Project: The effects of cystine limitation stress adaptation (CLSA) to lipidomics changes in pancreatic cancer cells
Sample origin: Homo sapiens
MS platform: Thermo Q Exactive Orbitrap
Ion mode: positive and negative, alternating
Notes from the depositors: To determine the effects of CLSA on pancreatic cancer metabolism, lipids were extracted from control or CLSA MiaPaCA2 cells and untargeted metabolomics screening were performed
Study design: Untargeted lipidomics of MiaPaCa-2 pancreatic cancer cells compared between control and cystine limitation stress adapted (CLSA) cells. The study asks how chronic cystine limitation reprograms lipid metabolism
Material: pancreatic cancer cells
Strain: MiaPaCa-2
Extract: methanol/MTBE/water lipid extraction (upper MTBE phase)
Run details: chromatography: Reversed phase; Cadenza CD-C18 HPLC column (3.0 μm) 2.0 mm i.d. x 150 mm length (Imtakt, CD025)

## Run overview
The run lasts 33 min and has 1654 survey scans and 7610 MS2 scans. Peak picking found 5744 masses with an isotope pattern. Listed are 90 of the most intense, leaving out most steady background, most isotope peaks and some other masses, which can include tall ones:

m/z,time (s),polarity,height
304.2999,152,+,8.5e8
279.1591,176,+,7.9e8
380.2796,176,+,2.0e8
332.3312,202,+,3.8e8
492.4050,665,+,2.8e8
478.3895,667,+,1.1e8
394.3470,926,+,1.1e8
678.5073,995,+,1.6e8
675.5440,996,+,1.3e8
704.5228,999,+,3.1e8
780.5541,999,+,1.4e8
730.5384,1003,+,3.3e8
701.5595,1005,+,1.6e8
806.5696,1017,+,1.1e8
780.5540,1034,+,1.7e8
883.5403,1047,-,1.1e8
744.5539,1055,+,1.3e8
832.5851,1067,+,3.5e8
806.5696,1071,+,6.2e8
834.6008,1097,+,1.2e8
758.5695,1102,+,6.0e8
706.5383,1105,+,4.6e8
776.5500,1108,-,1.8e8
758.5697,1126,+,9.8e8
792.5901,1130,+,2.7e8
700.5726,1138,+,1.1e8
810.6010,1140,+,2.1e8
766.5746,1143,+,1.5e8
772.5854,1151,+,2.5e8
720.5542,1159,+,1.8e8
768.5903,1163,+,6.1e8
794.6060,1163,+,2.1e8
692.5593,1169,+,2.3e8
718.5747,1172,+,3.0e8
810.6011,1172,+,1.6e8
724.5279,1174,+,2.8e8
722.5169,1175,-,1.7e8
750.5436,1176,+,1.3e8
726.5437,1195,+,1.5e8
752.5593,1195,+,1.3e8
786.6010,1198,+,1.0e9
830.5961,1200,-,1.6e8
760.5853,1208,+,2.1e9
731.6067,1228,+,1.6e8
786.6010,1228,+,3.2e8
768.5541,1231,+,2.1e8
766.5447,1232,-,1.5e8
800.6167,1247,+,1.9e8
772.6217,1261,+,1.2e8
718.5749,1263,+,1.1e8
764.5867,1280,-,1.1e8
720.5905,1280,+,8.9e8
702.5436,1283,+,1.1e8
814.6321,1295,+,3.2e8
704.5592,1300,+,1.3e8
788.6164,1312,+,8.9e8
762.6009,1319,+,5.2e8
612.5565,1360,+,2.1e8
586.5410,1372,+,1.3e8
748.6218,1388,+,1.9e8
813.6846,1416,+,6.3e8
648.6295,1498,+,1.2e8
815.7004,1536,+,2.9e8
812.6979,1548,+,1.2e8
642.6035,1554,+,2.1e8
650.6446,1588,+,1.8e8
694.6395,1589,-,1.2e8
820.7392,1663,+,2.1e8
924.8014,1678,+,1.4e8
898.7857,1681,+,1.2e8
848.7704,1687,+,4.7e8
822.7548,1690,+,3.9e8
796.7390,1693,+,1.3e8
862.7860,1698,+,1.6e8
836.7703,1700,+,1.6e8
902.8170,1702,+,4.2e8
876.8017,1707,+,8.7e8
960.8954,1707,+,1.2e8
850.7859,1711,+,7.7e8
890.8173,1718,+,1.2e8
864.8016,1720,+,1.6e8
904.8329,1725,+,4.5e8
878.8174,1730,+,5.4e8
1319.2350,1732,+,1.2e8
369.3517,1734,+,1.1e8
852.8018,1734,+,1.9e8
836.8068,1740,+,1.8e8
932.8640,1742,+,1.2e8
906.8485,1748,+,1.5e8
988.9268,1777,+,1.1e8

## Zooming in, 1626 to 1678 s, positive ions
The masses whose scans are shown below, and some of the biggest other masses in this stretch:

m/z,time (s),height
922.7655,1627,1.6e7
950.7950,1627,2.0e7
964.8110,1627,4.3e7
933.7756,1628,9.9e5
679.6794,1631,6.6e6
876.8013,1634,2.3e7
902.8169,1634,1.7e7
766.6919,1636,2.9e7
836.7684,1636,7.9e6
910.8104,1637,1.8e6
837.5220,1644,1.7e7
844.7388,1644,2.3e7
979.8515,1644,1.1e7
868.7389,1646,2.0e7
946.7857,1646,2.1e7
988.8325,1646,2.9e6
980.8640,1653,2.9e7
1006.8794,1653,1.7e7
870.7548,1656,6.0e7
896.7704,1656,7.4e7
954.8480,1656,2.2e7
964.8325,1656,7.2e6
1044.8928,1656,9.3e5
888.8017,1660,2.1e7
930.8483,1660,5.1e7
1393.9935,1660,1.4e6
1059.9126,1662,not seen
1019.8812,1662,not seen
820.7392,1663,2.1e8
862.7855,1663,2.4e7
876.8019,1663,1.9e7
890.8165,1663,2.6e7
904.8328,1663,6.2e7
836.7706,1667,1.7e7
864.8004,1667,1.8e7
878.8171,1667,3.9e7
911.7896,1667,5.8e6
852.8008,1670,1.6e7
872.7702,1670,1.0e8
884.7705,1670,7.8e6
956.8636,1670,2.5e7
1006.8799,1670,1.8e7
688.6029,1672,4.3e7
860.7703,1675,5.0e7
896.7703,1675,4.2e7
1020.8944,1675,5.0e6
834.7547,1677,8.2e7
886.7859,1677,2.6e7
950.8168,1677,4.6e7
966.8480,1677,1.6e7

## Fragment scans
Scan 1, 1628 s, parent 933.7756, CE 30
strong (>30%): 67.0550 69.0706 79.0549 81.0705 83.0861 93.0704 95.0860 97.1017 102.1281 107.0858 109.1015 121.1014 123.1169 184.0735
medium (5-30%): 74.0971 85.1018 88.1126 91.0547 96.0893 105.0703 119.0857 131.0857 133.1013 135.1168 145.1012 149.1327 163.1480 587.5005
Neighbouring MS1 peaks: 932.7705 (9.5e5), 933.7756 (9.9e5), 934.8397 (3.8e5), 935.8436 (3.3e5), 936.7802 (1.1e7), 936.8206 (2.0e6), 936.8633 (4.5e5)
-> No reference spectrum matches. No confident formula. Fragments with one fitting formula: 163.1480 C12H19+, 149.1327 C11H17+, 145.1012 C11H13+, 135.1168 C10H15+, 133.1013 C10H13+, 131.0857 C10H11+, 123.1169 C9H15+, 121.1014 C9H13+, 119.0857 C9H11+, 109.1015 C8H13+, 107.0858 C8H11+, 105.0703 C8H9+, 102.1281 C6H16N+, 97.1017 C7H13+, 95.0860 C7H11+, 93.0704 C7H9+, 91.0547 C7H7+, 88.1126 C5H14N+, 85.1018 C6H13+, 83.0861 C6H11+, 81.0705 C6H9+, 79.0549 C6H7+, 74.0971 C4H12N+, 69.0706 C5H9+, 67.0550 C5H7+. Possible markers: 91.0547 (benzyl or tropylium).

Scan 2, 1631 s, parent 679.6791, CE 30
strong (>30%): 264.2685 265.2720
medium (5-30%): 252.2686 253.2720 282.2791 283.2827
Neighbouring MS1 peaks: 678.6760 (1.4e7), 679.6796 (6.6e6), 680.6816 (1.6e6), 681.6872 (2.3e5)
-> Tentatively the lipid Cer 44:1;O2 (C44H87NO3, [M+H]+). The selected precursor is its M+1 isotope peak.

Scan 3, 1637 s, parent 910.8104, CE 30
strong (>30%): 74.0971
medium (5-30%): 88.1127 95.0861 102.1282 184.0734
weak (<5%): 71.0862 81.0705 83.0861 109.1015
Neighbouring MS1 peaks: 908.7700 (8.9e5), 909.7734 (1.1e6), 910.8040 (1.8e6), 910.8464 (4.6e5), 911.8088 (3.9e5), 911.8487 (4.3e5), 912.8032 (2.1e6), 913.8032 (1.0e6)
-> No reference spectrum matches. No confident formula. Fragments with one fitting formula: 102.1282 C6H16N+, 95.0861 C7H11+, 88.1127 C5H14N+, 74.0971 C4H12N+.

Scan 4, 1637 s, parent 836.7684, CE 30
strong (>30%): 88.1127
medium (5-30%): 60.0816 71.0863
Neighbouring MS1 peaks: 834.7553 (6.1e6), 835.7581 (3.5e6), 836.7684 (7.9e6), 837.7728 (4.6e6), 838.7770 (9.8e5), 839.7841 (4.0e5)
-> Tentative composition C52H102NO6+.
Peaks: 71.0863: C5H11+

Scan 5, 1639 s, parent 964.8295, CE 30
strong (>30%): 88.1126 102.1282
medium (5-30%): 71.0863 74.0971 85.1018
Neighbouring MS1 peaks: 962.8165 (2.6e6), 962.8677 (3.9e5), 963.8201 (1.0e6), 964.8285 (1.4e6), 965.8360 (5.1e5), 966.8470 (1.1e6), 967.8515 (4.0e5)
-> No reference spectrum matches. No confident formula. Fragments with one fitting formula: 102.1282 C6H16N+, 88.1126 C5H14N+, 85.1018 C6H13+, 74.0971 C4H12N+, 71.0863 C5H11+.

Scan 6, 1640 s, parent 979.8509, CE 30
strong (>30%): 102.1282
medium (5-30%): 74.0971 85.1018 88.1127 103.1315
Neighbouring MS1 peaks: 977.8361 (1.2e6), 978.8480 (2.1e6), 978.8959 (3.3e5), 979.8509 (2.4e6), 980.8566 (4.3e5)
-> Tentative composition C63H112NO6+. The selected precursor is its M+1 isotope peak.

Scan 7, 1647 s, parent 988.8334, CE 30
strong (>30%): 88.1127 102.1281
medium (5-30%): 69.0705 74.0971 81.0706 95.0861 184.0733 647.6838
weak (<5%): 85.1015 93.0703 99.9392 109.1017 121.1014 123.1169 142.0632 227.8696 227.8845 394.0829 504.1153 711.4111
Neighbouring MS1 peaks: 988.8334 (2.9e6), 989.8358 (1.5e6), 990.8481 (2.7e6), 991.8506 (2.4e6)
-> Tentative composition C62H111NNaO6+. This ion alone may not settle the call.
Peaks: 123.1169: C9H15+ | 109.1017: C8H13+ | 102.1281: C6H16N+ | 95.0861: C7H11+ | 93.0703: C7H9+ | 88.1127: C5H14N+ | 81.0706: C6H9+ | 74.0971: C4H12N+ | 69.0705: C5H9+

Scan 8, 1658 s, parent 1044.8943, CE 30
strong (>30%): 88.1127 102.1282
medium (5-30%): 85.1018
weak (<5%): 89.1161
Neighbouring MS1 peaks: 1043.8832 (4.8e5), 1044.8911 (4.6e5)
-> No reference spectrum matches. No confident formula. Fragments with one fitting formula: 102.1282 C6H16N+, 88.1127 C5H14N+, 85.1018 C6H13+.

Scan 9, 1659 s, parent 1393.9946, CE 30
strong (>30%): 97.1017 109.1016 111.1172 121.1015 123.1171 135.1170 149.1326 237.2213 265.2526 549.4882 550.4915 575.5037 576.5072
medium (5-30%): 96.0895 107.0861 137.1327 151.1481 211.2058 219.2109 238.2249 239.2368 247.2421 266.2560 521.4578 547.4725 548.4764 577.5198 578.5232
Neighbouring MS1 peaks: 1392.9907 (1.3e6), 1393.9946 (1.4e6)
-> Ion formula C75H144NO17P2+; adduct and structure open. The selected precursor is its M+1 isotope peak.

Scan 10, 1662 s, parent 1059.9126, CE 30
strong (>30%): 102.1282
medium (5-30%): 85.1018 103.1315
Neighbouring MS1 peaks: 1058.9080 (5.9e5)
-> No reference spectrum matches. No confident formula. Fragments with one fitting formula: 102.1282 C6H16N+, 85.1018 C6H13+.

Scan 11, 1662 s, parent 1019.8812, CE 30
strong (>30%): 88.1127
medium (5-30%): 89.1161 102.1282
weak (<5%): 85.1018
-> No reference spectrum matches. No confident formula. Fragments with one fitting formula: 102.1282 C6H16N+, 88.1127 C5H14N+.

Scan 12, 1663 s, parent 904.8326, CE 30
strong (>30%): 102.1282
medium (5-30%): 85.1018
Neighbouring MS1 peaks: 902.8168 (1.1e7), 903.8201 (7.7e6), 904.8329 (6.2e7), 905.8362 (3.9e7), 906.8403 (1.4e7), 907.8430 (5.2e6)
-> Tentative composition C57H110NO6+.
Peaks: 85.1018: C6H13+

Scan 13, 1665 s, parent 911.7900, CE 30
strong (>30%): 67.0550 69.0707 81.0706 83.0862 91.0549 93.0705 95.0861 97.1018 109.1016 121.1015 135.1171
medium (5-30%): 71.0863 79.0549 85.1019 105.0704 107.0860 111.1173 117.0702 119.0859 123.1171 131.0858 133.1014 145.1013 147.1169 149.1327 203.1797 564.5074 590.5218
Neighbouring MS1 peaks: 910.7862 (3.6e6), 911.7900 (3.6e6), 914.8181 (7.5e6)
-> Tentative composition C58H104NO6+.

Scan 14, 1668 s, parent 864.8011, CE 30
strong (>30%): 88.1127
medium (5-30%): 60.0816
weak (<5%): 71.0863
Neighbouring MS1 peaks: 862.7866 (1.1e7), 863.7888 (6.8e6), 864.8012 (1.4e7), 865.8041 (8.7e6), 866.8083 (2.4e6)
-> Tentative composition C54H106NO6+.
Peaks: 71.0863: C5H11+

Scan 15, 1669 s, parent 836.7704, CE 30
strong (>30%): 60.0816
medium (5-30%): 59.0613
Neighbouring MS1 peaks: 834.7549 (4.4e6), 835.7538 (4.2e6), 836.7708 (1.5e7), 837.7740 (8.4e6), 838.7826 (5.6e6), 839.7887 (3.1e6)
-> Tentative composition C52H102NO6+. This scan alone may not settle the call.
Peaks: 60.0816: C3H10N+

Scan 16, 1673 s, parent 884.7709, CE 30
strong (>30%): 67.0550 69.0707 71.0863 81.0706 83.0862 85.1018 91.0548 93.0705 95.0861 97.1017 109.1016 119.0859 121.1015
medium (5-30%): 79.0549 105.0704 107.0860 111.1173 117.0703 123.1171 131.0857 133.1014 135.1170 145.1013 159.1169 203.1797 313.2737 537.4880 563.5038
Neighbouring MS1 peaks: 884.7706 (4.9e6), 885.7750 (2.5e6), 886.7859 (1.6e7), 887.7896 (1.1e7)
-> C56H102NO6+; most likely C56H98O6 as [M+NH4]+. No structure assigned. Class: Glycerolipids.
Peaks: 563.5038: C36H67O4+ | 537.4880: C34H65O4+ | 313.2737: C19H37O3+ | 203.1797: C15H23+ | 159.1169: C12H15+ | 145.1013: C11H13+ | 135.1170: C10H15+ | 133.1014: C10H13+ | 131.0857: C10H11+ | 123.1171: C9H15+ | 121.1015: C9H13+ | 119.0859: C9H11+ | 117.0703: C9H9+ | 111.1173: C8H15+ | 109.1016: C8H13+ | 107.0860: C8H11+ | 105.0704: C8H9+ | 97.1017: C7H13+ | 95.0861: C7H11+ | 93.0705: C7H9+ | 91.0548: C7H7+ | 85.1018: C6H13+ | 83.0862: C6H11+ | 81.0706: C6H9+ | 79.0549: C6H7+ | 71.0863: C5H11+ | 69.0707: C5H9+ | 67.0550: C5H7+

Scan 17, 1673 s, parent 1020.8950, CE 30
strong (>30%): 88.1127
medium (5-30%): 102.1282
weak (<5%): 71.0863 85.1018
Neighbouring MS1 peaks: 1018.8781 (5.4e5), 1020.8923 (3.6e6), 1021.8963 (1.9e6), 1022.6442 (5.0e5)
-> Tentative composition C66H118NO6+.
Peaks: 102.1282: C6H16N+ | 88.1127: C5H14N+

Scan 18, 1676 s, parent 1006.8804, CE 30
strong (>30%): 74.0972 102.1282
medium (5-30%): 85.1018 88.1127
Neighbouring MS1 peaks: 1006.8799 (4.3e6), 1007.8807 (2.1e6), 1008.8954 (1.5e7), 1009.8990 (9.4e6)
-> Tentative composition C65H116NO6+.
Peaks: 85.1018: C6H13+

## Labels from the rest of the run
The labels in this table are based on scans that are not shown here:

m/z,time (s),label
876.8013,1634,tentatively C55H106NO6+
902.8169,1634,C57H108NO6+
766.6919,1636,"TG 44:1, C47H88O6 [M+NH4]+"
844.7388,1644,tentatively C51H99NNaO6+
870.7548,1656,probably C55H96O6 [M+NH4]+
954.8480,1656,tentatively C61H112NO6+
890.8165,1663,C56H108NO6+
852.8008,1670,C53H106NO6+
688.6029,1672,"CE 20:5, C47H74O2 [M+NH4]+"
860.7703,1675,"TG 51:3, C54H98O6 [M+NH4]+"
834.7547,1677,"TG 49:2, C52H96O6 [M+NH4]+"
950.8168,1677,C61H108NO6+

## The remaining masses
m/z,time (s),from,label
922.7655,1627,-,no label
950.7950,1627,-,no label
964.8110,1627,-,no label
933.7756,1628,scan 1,no label
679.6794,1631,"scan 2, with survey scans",probably an isotope peak of 678.6760
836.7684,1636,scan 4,tentatively C52H102NO6+
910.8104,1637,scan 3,no label
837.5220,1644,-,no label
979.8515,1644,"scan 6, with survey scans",probably an isotope peak of 978.8483
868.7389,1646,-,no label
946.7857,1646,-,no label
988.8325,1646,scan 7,tentatively C62H111NNaO6+
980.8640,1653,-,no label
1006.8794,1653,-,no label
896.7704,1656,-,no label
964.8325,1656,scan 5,no label
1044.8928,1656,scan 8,no label
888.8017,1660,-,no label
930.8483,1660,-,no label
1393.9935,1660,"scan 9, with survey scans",probably an isotope peak of 1392.9911
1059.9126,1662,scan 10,no label
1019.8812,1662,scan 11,no label
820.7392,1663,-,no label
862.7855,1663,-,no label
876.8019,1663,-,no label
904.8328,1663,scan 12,tentatively C57H110NO6+
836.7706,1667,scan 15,tentatively C52H102NO6+
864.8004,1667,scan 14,tentatively C54H106NO6+
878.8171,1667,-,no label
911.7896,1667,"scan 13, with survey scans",probably an isotope peak of 910.7861
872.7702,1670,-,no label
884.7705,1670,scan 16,probably C56H98O6 [M+NH4]+
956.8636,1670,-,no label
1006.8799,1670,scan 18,tentatively C65H116NO6+
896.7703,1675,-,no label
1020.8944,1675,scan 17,tentatively C66H118NO6+
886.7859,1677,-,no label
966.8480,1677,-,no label